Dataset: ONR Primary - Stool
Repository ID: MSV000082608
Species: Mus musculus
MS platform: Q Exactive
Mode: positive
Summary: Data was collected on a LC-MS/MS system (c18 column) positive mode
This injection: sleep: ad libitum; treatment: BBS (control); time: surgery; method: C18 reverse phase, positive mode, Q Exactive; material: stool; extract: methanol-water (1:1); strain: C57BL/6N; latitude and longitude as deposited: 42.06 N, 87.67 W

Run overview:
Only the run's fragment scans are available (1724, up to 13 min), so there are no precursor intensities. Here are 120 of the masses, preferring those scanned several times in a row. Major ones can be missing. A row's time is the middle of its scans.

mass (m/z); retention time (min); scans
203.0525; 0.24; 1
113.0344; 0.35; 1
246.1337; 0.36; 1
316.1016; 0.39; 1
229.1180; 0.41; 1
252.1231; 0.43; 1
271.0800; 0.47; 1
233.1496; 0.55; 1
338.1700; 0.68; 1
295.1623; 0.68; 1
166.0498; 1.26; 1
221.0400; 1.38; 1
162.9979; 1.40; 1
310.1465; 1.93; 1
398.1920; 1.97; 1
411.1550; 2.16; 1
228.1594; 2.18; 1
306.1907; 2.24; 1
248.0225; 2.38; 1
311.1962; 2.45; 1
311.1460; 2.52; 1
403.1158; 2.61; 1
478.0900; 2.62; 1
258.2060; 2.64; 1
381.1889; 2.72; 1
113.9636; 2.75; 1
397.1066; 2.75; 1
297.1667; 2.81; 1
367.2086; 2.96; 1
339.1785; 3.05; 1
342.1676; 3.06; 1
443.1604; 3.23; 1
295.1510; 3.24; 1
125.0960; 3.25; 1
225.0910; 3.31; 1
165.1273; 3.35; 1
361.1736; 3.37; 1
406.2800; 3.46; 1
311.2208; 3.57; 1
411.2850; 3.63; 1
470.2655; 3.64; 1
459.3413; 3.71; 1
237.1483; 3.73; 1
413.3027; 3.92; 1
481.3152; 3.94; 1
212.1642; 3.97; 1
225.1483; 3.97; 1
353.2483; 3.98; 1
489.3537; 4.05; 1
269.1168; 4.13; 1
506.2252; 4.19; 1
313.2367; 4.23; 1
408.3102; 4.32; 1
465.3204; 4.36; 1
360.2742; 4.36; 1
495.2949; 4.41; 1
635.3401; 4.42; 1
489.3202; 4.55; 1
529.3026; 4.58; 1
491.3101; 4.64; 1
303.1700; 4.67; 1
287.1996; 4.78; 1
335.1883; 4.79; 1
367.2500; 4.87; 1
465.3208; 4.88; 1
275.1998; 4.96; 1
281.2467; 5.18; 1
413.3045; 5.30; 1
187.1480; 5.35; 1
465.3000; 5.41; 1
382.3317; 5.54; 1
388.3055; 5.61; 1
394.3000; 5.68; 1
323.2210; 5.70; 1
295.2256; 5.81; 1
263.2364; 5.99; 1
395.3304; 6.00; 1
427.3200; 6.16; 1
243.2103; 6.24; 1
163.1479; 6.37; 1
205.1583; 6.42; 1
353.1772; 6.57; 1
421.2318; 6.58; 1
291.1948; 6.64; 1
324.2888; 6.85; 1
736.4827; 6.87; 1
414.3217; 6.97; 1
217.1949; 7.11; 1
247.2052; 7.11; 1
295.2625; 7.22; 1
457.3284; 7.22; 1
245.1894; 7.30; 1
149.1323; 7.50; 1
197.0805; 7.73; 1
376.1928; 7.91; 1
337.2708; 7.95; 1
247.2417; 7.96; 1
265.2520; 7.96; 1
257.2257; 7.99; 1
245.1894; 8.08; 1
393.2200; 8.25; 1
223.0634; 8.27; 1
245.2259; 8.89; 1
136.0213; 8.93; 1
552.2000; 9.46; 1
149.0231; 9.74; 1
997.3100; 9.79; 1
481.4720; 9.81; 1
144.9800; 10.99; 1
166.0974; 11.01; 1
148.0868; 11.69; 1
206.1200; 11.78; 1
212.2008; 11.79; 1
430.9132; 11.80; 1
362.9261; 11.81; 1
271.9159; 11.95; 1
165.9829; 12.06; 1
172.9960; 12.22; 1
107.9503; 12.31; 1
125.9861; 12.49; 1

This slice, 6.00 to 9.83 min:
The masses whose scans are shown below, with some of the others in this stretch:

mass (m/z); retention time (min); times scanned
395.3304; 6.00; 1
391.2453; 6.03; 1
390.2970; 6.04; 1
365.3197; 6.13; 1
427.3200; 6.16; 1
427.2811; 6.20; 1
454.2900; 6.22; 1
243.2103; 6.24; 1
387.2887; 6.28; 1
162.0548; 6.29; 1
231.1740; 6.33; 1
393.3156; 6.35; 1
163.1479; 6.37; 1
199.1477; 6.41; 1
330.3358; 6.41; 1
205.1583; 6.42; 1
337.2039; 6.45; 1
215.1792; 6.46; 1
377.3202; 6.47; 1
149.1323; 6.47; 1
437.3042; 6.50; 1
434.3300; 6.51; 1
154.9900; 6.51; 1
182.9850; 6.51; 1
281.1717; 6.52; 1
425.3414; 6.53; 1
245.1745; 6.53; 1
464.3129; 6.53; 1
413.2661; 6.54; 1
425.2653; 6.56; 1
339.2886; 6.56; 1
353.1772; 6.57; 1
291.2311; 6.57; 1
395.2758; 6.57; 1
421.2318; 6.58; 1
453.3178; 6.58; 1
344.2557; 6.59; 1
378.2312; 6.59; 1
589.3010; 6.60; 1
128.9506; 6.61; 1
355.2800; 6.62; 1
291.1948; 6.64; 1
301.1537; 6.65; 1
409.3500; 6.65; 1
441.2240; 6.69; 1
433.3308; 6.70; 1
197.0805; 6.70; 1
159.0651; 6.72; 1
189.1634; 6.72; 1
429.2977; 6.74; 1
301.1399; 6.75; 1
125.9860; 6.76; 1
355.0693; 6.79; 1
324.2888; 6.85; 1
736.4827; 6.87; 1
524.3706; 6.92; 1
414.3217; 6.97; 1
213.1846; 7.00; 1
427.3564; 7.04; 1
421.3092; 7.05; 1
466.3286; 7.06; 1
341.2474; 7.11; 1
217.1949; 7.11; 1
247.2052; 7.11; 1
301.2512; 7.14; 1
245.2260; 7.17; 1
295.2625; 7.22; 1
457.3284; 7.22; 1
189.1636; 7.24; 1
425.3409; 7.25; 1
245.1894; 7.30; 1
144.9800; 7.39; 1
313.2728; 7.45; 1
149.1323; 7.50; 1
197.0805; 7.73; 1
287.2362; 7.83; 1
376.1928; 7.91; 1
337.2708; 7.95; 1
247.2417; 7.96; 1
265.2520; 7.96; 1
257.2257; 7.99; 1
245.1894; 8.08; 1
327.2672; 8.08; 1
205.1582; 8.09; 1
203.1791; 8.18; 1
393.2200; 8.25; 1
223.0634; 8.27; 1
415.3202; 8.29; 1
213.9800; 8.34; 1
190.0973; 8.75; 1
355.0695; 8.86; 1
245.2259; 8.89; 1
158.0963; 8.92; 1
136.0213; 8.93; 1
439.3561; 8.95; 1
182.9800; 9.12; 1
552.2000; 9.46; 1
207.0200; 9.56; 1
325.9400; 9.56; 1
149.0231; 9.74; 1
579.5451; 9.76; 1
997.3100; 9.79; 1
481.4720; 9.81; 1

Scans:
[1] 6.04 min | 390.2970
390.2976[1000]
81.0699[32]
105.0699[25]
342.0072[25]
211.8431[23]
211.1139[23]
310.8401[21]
Tentative composition C22H41NNaO3+. Another ion of the same compound would help confirm this.

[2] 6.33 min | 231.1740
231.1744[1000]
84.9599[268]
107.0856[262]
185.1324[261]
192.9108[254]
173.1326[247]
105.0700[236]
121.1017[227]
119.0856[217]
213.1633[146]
Composition C16H23O+; not identified further.
Fragment ions:
231.1744 = C16H23O+ precursor
213.1633 = C16H21+
185.1324 = C14H17+
173.1326 = C13H17+
121.1017 = C9H13+
119.0856 = C9H11+
107.0856 = C8H11+
105.0700 = C8H9+
Candidates, with the chance of each:
CC(=CC=O)C1=CC2=C(CCCC2(C)C)CC1 as [M+H]+ (0.07)
4-[3]-ladderane-butanoic acid, O=C(O)CCCC1CCC2C(C1)C1C3CCC3C21 as [M+H-H2O]+ (0.04)
not listed (0.89)

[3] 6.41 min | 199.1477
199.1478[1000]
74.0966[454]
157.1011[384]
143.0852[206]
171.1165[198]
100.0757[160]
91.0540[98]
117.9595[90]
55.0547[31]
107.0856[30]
Tentative composition C15H19+.
Fragment ions:
199.1478 = C15H19+ precursor
171.1165 = C13H15+
157.1011 = C12H13+
143.0852 = C11H11+
107.0856 = C8H11+
91.0540 = C7H7+
55.0547 = C4H7+

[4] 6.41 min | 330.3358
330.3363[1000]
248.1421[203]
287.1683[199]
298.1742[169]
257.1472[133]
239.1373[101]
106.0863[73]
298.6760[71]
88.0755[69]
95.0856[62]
Tentative composition C20H44NO2+.

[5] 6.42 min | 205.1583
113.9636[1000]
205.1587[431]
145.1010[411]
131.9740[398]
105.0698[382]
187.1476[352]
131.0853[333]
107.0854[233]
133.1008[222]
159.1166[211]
Composition C14H21O+; not identified further.
Fragment ions:
205.1587 = C14H21O+ precursor
187.1476 = C14H19+
159.1166 = C12H15+
145.1010 = C11H13+
133.1008 = C10H13+
131.0853 = C10H11+
107.0854 = C8H11+
105.0698 = C8H9+
Candidates for C14H20O [M+H]+, with the chance of each:
2-Benzylidene-1-heptanol, CCCCCC(=Cc1ccccc1)CO (0.12)
not listed (0.88)

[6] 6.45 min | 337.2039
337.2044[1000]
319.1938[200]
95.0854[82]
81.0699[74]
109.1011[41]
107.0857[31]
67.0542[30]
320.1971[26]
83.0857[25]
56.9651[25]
Losses from the precursor: H2O to 319.1938. By mass alone: 109.1011 C8H13+, 107.0857 C8H11+, 95.0854 C7H11+, 83.0857 C6H11+, 81.0699 C6H9+, 67.0542 C5H7+. Ranked ion formulas (unconfirmed): C19H30ClN2O+, score 0.47.

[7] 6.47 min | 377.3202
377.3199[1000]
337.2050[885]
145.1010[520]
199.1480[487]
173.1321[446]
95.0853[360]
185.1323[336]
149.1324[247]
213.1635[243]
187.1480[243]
Tentative composition C28H41+. A better scan would help confirm this.
Fragment ions:
377.3199 = C28H41+ precursor
213.1635 = C16H21+
199.1480 = C15H19+
187.1480 = C14H19+
185.1323 = C14H17+
173.1321 = C13H17+
149.1324 = C11H17+
145.1010 = C11H13+
95.0853 = C7H11+

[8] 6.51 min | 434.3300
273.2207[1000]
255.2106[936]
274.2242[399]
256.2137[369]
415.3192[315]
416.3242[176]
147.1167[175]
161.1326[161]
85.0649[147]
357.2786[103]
By mass alone: 161.1326 C12H17+, 147.1167 C11H15+, 85.0649 C5H9O+.

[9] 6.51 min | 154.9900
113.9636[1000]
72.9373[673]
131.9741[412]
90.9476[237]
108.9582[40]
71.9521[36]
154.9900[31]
Reads as inorganic or metal-containing ion.

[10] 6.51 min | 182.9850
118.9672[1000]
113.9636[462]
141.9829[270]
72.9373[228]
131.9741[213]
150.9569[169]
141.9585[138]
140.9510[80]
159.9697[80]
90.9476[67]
Reads as inorganic or metal-containing ion.

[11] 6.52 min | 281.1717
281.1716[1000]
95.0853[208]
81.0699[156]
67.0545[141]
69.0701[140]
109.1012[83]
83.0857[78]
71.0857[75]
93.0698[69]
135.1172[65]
C14H26NaO4+; most likely C14H26O4 as [M+Na]+. No structure assigned.
Fragment ions:
281.1716 = C14H26NaO4+ precursor
135.1172 = C10H15+
109.1012 = C8H13+
95.0853 = C7H11+
93.0698 = C7H9+
83.0857 = C6H11+
81.0699 = C6H9+
71.0857 = C5H11+
69.0701 = C5H9+
67.0545 = C5H7+

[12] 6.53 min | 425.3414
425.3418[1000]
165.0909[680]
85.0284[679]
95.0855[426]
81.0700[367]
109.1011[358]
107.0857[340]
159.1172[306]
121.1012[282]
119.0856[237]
Tentatively alpha-Tocotrienol, CC(C)=CCCC(C)=CCCC(C)=CCCC1(C)CCc2c(C)c(O)c(C)c(C)c2O1 or a related isomer (C29H44O2, [M+H]+).
Fragment ions:
425.3418 = C29H45O2+ precursor
165.0909 = C10H13O2+
159.1172 = C12H15+
121.1012 = C9H13+
119.0856 = C9H11+
109.1011 = C8H13+
107.0857 = C8H11+
95.0855 = C7H11+
85.0284 = C4H5O2+
81.0700 = C6H9+
Candidates for C29H44O2 [M+H]+, with the chance of each:
alpha-Tocotrienol, CC(C)=CCCC(C)=CCCC(C)=CCCC1(C)CCc2c(C)c(O)c(C)c(C)c2O1 (0.42)
C=C(CCC=C(C)CCC=C(C)CCC=C(C)C)CCc1c(C)c(O)c(C)c(C)c1O (0.06)
C=CC(=C(C)CCC=C(C)CCCC(C)C)C1(C)CCc2c(C)c(O)c(C)c(C)c2O1 (0.04)
not listed (0.48)

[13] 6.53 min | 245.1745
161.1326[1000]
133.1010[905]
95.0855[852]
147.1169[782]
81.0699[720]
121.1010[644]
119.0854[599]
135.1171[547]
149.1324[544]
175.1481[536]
C13H25O4+; most likely C13H24O4 as [M+H]+. No structure assigned.
Fragment ions:
161.1326 = C12H17+
149.1324 = C11H17+
147.1169 = C11H15+
135.1171 = C10H15+
133.1010 = C10H13+
121.1010 = C9H13+
119.0854 = C9H11+
95.0855 = C7H11+
81.0699 = C6H9+

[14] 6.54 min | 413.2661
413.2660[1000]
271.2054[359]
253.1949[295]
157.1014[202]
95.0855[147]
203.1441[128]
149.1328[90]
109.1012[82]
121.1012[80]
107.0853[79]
Tentative composition C24H38NaO4+.
Fragment ions:
413.2660 = C24H38NaO4+ precursor
271.2054 = C19H27O+
253.1949 = C19H25+
157.1014 = C12H13+
149.1328 = C11H17+
121.1012 = C9H13+
109.1012 = C8H13+
107.0853 = C8H11+
95.0855 = C7H11+

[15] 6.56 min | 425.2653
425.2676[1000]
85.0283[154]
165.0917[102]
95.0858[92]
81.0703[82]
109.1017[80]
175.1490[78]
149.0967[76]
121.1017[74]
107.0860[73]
C25H38NaO4+; most likely C25H38O4 as [M+Na]+. No structure assigned. Another ion of the same compound would help confirm this.
Fragment ions:
425.2676 = C25H38NaO4+ precursor
165.0917 = C10H13O2+
149.0967 = C10H13O+
121.1017 = C9H13+
109.1017 = C8H13+
107.0860 = C8H11+
95.0858 = C7H11+
85.0283 = C4H5O2+
81.0703 = C6H9+

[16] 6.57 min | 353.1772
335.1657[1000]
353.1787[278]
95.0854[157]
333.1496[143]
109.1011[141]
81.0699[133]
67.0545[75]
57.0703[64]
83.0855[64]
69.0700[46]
Tentative composition C20H22FN4O+. A better scan would help confirm this.
Fragment ions:
353.1787 = C20H22FN4O+ precursor
335.1657 = C20H20FN4+
109.1011 = C8H13+
95.0854 = C7H11+
83.0855 = C6H11+
81.0699 = C6H9+
69.0700 = C5H9+
67.0545 = C5H7+
57.0703 = C4H9+

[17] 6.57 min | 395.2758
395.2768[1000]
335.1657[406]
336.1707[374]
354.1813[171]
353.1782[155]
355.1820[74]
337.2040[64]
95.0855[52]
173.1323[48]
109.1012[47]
By mass alone: 173.1323 C13H17+, 109.1012 C8H13+, 95.0855 C7H11+.

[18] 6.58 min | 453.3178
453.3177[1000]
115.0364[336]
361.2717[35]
C24H46NaO6+; most likely C24H46O6 as [M+Na]+. No structure assigned.
Fragment ions:
453.3177 = C24H46NaO6+ precursor
361.2717 = C21H38NaO3+
115.0364 = C3H8NaO3+

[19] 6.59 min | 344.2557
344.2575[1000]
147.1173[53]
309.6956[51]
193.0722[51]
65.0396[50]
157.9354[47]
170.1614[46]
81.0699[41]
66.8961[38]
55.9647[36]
Composition C20H35NNaO2+; not identified further. Another ion of the same compound would help confirm this.

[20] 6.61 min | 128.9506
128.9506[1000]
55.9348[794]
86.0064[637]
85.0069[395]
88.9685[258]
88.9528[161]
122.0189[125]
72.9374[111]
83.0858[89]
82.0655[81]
Reads as inorganic or metal-containing ion.

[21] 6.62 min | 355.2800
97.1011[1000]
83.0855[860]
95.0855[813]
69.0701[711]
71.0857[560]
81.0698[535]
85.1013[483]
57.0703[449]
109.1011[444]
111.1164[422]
By mass alone: 111.1164 C8H15+, 109.1011 C8H13+, 97.1011 C7H13+, 95.0855 C7H11+, 85.1013 C6H13+, 83.0855 C6H11+, 81.0698 C6H9+, 71.0857 C5H11+, 69.0701 C5H9+, 57.0703 C4H9+. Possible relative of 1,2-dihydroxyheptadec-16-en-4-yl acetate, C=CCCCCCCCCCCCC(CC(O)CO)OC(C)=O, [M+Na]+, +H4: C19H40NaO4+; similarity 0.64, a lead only.

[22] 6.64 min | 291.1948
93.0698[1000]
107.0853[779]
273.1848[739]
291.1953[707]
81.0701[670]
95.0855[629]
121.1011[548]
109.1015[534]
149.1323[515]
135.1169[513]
Composition C18H27O3+; not identified further. A better scan would help confirm this.
Fragment ions:
291.1953 = C18H27O3+ precursor
273.1848 = C18H25O2+
149.1323 = C11H17+
135.1169 = C10H15+
121.1011 = C9H13+
109.1015 = C8H13+
107.0853 = C8H11+
95.0855 = C7H11+
93.0698 = C7H9+
81.0701 = C6H9+

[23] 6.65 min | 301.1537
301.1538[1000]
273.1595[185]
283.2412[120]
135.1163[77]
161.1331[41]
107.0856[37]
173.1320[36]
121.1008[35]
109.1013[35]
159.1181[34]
Tentative composition C17H21N2O3+. A better scan would help confirm this.
Fragment ions:
301.1538 = C17H21N2O3+ precursor
273.1595 = C16H21N2O2+
173.1320 = C13H17+
161.1331 = C12H17+
135.1163 = C10H15+
121.1008 = C9H13+
109.1013 = C8H13+
107.0856 = C8H11+

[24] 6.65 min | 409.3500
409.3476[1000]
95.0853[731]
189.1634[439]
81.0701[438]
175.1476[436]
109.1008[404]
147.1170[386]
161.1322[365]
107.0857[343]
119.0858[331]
By mass alone: 161.1322 C12H17+, 147.1170 C11H15+, 119.0858 C9H11+, 109.1008 C8H13+, 107.0857 C8H11+, 95.0853 C7H11+, 81.0701 C6H9+. Ranked ion formulas (unconfirmed): C26H49OS+, score 0.40.

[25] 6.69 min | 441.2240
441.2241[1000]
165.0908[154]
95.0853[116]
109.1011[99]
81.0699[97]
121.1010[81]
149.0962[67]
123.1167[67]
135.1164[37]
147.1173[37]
Tentative composition C24H34NaO6+.
Fragment ions:
441.2241 = C24H34NaO6+ precursor
165.0908 = C10H13O2+
149.0962 = C10H13O+
147.1173 = C11H15+
135.1164 = C10H15+
123.1167 = C9H15+
121.1010 = C9H13+
109.1011 = C8H13+
95.0853 = C7H11+
81.0699 = C6H9+

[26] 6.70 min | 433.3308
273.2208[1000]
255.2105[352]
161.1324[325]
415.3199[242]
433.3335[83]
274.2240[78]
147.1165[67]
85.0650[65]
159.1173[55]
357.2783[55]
Tentatively Barbourgenin, CC1C2C(CC3C4CCC5CC(O)CCC5(C)C4CCC32C)OC12CCC(CO)CO2 or a related isomer (C27H44O4, [M+H]+).
Fragment ions:
433.3335 = C27H45O4+ precursor
415.3199 = C27H43O3+
357.2783 = C24H37O2+
273.2208 = C19H29O+
255.2105 = C19H27+
161.1324 = C12H17+
159.1173 = C12H15+
147.1165 = C11H15+
85.0650 = C5H9O+

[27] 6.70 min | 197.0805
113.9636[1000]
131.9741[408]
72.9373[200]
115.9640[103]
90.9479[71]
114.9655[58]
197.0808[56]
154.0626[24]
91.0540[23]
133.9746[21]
Tentative composition C10H13O4+. A better scan would help confirm this. Much of the strong signal is not assigned to this ion.

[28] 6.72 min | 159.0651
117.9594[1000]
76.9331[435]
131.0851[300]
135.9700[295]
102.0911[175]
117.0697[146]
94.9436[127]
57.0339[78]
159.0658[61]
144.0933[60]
Reads as inorganic or metal-containing ion. A better scan would help confirm this.

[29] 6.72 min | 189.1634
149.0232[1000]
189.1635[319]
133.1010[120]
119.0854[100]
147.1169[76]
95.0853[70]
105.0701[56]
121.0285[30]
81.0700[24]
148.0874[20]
Tentative composition C14H21+. Much of the strong signal is not assigned to this ion.

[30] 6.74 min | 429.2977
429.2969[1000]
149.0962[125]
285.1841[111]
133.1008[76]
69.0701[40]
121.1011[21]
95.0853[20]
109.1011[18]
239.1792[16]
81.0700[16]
By mass alone: 149.0962 C10H13O+, 133.1008 C10H13+, 121.1011 C9H13+, 109.1011 C8H13+, 95.0853 C7H11+, 81.0700 C6H9+, 69.0701 C5H9+. Ranked ion formulas (unconfirmed): C27H41O4+, score 0.35.

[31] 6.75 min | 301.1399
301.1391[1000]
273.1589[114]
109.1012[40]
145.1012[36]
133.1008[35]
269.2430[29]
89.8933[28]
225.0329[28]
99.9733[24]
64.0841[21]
Composition C16H22NaO4+; not identified further. A better scan would help confirm this.

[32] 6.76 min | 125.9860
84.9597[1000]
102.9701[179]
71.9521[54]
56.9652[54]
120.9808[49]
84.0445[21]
Likely calcium adduct ion: CaC3H4NO2+.

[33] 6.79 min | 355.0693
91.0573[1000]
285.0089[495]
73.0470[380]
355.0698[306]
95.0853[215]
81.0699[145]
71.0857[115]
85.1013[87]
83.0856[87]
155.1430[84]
Reads as siloxane background ion.

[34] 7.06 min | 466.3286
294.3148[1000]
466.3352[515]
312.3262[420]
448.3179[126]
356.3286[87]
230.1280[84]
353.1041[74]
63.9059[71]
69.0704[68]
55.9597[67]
Losses from the precursor: H2O to 448.3179. By mass alone: 69.0704 C5H9+. Ranked ion formulas (unconfirmed): C25H44N3O5+, score 0.37.

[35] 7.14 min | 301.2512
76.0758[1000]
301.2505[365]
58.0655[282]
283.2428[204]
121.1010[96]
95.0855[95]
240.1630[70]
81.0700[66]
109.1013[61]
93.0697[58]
By mass alone: 121.1010 C9H13+, 109.1013 C8H13+, 95.0855 C7H11+, 93.0697 C7H9+, 81.0700 C6H9+, 76.0758 C3H10NO+, 58.0655 C3H8N+.

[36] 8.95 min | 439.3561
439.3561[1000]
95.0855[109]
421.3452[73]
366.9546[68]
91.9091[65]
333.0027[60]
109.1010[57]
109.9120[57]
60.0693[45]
Composition C30H47O2+; not identified further.

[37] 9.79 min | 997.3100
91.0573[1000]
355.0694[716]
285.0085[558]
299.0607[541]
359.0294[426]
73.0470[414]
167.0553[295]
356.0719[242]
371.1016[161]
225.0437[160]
Reads as siloxane background ion.

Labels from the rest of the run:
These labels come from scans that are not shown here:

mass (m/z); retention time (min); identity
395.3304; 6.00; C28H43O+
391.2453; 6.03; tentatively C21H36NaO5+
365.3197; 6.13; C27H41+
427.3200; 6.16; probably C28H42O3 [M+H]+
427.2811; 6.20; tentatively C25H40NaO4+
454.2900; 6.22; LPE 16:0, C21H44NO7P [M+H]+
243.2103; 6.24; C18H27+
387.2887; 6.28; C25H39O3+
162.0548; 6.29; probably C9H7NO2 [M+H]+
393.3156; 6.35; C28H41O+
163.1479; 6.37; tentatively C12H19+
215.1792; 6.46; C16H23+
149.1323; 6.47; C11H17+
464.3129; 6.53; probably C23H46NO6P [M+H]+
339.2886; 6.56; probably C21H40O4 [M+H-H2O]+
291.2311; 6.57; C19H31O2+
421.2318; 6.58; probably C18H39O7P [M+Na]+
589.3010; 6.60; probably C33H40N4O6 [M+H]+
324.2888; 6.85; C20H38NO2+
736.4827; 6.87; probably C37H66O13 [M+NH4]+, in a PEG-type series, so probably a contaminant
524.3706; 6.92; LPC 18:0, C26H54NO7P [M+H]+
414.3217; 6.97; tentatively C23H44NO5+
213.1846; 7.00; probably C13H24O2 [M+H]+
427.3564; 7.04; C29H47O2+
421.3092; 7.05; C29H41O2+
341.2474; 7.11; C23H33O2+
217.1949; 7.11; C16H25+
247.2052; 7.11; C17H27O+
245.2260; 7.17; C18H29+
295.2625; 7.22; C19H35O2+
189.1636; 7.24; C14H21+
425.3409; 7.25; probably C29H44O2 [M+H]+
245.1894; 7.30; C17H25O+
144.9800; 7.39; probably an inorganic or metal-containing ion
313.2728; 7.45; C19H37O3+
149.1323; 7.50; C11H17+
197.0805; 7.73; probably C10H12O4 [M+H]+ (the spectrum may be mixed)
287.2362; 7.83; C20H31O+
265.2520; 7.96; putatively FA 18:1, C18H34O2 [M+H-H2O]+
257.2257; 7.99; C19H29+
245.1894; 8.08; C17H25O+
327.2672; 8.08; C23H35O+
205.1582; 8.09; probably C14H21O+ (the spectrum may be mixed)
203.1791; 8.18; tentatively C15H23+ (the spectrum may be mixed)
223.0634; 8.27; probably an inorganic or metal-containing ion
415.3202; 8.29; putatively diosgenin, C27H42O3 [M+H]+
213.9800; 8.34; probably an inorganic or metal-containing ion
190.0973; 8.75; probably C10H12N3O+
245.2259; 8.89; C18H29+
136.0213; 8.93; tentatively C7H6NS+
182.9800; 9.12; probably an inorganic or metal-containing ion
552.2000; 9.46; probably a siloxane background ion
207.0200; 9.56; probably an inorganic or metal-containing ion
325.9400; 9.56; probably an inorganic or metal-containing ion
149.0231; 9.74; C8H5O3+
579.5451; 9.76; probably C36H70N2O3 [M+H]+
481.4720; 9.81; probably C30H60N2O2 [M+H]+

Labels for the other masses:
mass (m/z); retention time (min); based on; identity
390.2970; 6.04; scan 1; tentatively C22H41NNaO3+
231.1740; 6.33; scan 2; C16H23O+
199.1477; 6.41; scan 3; tentatively C15H19+
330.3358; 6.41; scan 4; tentatively C20H44NO2+
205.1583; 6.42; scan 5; C14H21O+
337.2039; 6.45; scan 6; unassigned
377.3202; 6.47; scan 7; tentatively C28H41+
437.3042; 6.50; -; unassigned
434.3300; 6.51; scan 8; unassigned
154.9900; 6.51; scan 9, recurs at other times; probably an inorganic or metal-containing ion (perhaps background, or a peak's tail)
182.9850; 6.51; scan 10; probably an inorganic or metal-containing ion
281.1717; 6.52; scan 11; probably C14H26O4 [M+Na]+
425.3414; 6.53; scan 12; tentatively alpha-Tocotrienol or an isomer, C29H44O2 [M+H]+
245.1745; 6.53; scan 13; probably C13H24O4 [M+H]+
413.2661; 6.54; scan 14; tentatively C24H38NaO4+
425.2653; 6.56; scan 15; probably C25H38O4 [M+Na]+
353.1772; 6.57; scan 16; tentatively C20H22FN4O+
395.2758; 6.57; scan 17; unassigned
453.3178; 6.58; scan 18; probably C24H46O6 [M+Na]+
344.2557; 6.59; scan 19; probably C20H35NNaO2+
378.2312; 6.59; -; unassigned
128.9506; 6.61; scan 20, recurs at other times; probably an inorganic or metal-containing ion (perhaps background, or a peak's tail)
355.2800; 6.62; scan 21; unassigned
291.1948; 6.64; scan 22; probably C18H27O3+
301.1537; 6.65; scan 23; tentatively C17H21N2O3+
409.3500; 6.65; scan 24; unassigned
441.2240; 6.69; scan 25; tentatively C24H34NaO6+
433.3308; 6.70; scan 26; tentatively Barbourgenin or an isomer, C27H44O4 [M+H]+
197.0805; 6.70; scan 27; tentatively C10H13O4+ (the spectrum may be mixed)
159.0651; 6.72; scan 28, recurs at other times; probably an inorganic or metal-containing ion (perhaps background, or a peak's tail)
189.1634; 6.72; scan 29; tentatively C14H21+ (the spectrum may be mixed)
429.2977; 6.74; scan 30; unassigned
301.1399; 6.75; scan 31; probably C16H22NaO4+
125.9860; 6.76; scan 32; probably a calcium adduct ion
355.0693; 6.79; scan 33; probably a siloxane background ion
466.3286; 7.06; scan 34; unassigned
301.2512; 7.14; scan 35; unassigned
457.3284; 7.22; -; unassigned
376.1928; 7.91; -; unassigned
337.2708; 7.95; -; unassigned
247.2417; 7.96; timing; probably [M+H-2H2O]+ of the molecule that gives 265.2520 (putatively FA 18:1)
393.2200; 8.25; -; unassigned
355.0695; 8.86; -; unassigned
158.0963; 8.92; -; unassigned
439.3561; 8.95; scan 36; probably C30H47O2+
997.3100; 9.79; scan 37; probably a siloxane background ion

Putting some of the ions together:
- At 7.96 min, 2 masses probably come from one molecule, putatively FA 18:1 (C18H34O2): 265.2520 [M+H-H2O]+ and 247.2417 [M+H-2H2O]+.